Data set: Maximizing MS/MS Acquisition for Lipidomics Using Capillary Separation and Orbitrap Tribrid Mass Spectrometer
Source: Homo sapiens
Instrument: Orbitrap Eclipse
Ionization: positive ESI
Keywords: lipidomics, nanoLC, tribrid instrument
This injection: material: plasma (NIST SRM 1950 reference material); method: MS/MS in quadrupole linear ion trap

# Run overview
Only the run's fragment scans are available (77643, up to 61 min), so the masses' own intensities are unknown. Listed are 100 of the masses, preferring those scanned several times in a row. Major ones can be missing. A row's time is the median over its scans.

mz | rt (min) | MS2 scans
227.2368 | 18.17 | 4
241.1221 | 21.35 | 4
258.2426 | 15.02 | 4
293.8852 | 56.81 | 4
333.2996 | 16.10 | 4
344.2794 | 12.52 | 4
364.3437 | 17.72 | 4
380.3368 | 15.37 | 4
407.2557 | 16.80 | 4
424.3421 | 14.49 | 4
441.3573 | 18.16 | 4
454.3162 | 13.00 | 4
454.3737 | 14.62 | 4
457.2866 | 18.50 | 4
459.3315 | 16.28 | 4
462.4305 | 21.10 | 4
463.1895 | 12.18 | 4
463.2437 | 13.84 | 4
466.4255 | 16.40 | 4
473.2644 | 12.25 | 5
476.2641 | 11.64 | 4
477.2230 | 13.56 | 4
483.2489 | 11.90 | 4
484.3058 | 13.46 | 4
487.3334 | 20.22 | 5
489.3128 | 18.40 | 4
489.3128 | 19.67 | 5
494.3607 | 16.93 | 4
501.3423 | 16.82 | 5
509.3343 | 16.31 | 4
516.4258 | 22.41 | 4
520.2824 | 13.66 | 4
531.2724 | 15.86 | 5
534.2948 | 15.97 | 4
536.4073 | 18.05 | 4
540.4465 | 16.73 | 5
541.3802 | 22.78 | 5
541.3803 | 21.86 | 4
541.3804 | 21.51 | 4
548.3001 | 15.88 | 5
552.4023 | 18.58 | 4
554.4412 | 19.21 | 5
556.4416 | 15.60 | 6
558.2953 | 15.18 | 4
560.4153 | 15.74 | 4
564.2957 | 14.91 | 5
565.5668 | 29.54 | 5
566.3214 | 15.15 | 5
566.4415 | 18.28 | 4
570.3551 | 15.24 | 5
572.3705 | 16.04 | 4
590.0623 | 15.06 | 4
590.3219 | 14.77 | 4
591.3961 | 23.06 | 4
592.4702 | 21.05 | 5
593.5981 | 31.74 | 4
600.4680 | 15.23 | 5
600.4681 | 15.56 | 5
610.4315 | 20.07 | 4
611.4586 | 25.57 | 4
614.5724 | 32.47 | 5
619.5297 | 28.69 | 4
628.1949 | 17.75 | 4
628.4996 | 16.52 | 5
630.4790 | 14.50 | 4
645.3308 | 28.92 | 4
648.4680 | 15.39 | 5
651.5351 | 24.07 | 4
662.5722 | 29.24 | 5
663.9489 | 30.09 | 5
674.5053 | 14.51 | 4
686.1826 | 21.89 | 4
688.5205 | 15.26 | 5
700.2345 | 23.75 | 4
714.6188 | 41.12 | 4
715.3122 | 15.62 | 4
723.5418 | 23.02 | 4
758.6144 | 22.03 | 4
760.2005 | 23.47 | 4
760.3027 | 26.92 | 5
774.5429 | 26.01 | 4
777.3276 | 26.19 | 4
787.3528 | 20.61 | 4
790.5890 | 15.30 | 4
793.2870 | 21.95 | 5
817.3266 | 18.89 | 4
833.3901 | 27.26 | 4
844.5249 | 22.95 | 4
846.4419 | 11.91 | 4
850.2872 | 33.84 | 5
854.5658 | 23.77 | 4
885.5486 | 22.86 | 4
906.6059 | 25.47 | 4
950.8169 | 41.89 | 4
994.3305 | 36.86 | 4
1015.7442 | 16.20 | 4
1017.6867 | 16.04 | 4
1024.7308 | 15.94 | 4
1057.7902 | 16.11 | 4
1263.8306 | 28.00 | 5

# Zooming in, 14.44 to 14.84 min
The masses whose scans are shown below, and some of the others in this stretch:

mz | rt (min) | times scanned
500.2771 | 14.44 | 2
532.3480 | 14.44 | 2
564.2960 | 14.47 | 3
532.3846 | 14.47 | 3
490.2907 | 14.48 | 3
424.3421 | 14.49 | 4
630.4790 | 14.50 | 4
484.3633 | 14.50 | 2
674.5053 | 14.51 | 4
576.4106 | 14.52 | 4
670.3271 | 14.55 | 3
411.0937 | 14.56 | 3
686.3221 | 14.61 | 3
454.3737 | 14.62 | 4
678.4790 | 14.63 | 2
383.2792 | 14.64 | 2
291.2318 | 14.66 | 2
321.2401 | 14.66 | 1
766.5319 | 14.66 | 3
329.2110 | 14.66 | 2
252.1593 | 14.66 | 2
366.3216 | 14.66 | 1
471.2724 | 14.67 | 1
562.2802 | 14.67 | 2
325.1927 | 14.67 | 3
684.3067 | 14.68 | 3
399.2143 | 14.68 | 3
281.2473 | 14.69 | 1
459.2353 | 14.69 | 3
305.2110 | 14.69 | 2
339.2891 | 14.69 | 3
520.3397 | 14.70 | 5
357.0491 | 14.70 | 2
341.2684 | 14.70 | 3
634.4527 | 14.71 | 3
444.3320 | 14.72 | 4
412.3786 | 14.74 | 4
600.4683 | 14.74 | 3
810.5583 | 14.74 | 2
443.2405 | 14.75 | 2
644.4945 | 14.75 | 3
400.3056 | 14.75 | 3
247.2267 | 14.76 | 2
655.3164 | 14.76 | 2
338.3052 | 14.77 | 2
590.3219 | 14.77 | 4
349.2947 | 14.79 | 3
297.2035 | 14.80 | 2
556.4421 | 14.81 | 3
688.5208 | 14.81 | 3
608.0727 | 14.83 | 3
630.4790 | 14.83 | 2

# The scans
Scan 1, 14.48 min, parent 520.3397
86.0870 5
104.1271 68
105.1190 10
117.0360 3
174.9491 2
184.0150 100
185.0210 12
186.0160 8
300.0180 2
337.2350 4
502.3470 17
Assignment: Ion formula probably C26H51NO7P+.
Annotated peaks: 184.0150 C7H7NO3P+; 186.0160 C3H9NO6P+

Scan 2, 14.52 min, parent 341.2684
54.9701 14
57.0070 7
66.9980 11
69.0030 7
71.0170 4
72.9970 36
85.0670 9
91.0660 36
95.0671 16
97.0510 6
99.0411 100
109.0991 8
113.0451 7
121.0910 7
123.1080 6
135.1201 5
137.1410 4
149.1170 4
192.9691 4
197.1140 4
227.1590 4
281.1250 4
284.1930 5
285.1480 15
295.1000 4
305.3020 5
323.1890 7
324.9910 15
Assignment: Ion formula probably C20H37O4+. This scan alone may not settle the call. Some main peaks are unassigned, so the spectrum may be mixed.

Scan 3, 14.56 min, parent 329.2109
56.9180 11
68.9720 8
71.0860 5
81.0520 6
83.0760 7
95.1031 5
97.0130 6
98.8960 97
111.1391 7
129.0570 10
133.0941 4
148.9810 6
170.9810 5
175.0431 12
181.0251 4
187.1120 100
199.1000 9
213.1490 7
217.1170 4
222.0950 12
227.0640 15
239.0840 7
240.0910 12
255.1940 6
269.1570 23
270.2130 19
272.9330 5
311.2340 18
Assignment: Ion formula probably C21H29O3+.

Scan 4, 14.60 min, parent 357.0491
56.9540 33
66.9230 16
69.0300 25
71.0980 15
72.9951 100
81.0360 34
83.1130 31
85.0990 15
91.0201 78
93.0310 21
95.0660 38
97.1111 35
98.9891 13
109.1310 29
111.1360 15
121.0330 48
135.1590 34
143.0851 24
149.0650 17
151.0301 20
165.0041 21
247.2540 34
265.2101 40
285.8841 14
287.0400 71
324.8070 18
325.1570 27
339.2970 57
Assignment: Reads as siloxane background ion. This scan alone may not settle the call.

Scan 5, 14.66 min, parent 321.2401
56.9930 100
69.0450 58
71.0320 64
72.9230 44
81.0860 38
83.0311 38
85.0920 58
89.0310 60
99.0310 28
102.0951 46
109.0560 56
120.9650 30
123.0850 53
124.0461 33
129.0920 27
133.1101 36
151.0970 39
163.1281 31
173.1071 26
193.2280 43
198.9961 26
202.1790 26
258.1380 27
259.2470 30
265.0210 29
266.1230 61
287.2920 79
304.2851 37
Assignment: Ion formula probably C18H34NaO3+. Another ion of the same compound would help confirm this. Some main peaks are unassigned, so the spectrum may be mixed.

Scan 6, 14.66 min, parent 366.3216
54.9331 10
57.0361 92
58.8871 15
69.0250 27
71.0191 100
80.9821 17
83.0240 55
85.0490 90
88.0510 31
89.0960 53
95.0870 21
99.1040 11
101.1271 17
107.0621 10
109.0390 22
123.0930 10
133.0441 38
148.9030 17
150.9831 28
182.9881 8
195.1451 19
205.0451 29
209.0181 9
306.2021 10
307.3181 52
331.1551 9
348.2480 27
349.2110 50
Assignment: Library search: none. No formula scored well.

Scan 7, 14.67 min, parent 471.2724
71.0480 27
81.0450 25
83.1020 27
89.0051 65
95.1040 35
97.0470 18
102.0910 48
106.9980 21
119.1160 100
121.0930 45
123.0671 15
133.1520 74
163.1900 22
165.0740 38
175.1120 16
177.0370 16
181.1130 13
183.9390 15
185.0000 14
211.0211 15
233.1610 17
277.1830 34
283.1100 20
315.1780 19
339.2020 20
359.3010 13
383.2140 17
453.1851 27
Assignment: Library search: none. No formula scored well.

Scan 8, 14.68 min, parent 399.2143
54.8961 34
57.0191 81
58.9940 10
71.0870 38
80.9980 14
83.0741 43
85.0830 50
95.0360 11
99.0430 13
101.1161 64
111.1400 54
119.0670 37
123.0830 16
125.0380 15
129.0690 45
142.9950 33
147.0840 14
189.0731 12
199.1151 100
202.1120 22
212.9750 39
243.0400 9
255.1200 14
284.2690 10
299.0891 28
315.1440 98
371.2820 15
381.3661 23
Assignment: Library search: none. No formula scored well.

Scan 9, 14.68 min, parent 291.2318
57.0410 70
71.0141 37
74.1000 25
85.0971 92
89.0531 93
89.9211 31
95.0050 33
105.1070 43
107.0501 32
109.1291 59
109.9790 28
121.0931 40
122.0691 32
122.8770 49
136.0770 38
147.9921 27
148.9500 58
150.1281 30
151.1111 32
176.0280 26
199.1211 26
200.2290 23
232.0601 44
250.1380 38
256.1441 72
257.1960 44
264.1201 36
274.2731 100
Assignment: Ion formula probably C19H31O2+. Some main peaks are unassigned, so the spectrum may be mixed.

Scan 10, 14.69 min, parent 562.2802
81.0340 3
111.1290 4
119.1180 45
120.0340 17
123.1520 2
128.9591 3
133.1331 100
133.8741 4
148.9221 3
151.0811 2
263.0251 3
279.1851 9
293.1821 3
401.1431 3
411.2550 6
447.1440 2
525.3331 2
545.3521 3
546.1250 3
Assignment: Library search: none. No formula scored well.

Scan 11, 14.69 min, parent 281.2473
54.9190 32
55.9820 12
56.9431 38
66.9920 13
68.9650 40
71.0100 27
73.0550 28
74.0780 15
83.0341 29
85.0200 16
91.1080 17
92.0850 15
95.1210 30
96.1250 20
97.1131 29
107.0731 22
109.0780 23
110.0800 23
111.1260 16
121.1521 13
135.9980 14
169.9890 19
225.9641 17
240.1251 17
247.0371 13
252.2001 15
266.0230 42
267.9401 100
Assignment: Ion formula probably C18H33O2+. Another ion of the same compound would help confirm this. Some main peaks are unassigned, so the spectrum may be mixed.

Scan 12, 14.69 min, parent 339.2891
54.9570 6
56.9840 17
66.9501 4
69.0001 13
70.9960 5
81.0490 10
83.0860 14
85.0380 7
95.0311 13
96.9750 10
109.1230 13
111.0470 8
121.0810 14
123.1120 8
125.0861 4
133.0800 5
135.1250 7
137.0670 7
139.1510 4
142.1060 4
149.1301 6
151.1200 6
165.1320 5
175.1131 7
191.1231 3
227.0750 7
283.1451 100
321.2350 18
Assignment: Ion formula probably C21H39O3+. This scan alone may not settle the call. Some main peaks are unassigned, so the spectrum may be mixed.

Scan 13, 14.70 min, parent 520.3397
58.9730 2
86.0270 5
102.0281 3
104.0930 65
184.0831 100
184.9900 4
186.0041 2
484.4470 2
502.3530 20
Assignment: The ion is C26H51NO7P+. This scan alone may not settle the call.

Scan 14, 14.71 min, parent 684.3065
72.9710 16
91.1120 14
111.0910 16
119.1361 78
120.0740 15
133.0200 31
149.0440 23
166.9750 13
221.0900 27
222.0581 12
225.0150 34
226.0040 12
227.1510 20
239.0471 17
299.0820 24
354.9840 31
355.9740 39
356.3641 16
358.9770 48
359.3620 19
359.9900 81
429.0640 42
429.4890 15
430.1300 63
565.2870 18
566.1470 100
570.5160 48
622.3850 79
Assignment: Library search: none. No formula scored well.

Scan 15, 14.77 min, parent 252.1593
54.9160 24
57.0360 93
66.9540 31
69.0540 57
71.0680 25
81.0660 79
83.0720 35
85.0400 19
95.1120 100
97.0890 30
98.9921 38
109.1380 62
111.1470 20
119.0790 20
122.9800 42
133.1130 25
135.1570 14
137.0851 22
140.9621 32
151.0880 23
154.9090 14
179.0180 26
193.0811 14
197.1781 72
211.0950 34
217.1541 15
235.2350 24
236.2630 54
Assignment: Ion formula probably C14H22NO3+. Some main peaks are unassigned, so the spectrum may be mixed.

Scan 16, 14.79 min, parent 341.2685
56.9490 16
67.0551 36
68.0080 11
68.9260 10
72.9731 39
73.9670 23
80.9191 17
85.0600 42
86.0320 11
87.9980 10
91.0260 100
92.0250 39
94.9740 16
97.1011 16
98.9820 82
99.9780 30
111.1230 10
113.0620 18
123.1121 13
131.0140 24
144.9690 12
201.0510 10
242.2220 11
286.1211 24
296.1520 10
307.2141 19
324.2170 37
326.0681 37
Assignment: The ion is C20H37O4+. This scan alone may not settle the call. Some main peaks are unassigned, so the spectrum may be mixed.

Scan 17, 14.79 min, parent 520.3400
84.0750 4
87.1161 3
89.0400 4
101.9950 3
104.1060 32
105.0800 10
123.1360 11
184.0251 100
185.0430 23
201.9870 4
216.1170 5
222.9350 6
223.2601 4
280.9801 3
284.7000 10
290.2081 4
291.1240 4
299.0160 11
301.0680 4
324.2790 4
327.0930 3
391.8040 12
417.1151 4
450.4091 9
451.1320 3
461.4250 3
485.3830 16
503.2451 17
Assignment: Ion formula probably C26H51NO7P+.

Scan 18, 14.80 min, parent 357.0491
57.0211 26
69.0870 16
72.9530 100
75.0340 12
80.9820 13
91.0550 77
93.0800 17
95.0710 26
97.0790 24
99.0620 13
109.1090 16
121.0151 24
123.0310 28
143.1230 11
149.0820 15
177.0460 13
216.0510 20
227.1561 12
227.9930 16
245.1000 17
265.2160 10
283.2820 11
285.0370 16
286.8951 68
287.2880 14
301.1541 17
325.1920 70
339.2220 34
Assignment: Reads as siloxane background ion. This scan alone may not settle the call.

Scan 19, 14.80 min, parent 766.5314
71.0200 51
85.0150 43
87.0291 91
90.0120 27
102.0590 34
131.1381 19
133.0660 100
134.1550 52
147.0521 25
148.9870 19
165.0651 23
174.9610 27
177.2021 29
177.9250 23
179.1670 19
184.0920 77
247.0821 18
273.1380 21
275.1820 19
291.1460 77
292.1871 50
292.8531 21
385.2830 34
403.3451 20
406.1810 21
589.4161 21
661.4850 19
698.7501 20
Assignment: Ion formula probably C39H76NO13+. This scan alone may not settle the call.

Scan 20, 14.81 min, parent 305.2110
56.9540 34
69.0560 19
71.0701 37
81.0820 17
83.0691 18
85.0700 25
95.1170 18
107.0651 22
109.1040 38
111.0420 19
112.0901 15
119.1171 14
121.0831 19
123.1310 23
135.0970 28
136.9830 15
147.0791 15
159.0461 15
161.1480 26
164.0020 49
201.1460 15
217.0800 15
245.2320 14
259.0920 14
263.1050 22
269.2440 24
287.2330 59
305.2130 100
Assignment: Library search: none. No formula scored well.

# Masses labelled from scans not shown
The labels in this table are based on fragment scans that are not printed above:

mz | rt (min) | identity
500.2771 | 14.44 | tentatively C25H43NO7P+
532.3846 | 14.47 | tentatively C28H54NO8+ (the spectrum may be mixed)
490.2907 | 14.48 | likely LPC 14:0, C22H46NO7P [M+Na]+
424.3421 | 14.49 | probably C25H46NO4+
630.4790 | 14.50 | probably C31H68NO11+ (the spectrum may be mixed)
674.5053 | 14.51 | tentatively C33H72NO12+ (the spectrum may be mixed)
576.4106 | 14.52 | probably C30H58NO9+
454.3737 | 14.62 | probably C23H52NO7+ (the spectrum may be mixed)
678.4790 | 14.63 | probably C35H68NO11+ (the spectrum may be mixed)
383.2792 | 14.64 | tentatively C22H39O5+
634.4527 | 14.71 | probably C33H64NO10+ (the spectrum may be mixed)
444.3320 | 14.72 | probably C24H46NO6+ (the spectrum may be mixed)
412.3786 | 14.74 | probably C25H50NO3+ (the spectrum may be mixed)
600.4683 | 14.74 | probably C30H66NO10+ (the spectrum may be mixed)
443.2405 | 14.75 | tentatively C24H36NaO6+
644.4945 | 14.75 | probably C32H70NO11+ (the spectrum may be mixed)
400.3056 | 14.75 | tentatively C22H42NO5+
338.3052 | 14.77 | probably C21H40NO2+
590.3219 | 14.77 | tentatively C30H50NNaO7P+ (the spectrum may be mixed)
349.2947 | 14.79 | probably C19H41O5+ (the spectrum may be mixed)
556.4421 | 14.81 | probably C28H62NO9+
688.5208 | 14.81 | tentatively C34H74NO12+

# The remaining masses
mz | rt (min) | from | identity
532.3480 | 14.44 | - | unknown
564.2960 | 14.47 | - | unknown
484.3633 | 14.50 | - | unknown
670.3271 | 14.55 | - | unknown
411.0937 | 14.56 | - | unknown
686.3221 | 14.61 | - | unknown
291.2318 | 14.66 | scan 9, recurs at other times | tentatively C19H31O2+ (the spectrum may be mixed) (perhaps background, or a peak's tail)
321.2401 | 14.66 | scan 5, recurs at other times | tentatively C18H34NaO3+ (the spectrum may be mixed) (perhaps background, or a peak's tail)
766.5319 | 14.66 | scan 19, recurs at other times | tentatively C39H76NO13+ (perhaps background, or a peak's tail)
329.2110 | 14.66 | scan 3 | tentatively C21H29O3+
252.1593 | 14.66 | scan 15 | tentatively C14H22NO3+ (the spectrum may be mixed)
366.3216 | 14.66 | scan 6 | unknown
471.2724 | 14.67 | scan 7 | unknown
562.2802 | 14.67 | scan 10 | unknown
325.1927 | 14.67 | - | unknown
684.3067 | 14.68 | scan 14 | unknown
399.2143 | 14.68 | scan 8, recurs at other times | unknown (perhaps background, or a peak's tail)
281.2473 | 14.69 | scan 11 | tentatively C18H33O2+ (the spectrum may be mixed)
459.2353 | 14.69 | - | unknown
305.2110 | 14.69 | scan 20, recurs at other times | unknown (perhaps background, or a peak's tail)
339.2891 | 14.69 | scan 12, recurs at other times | tentatively C21H39O3+ (the spectrum may be mixed) (perhaps background, or a peak's tail)
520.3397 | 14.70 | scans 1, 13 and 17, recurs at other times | tentatively C26H51NO7P+ (perhaps background, or a peak's tail)
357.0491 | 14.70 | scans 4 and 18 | probably a siloxane background ion
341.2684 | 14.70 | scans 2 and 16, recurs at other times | tentatively C20H37O4+ (the spectrum may be mixed) (perhaps background, or a peak's tail)
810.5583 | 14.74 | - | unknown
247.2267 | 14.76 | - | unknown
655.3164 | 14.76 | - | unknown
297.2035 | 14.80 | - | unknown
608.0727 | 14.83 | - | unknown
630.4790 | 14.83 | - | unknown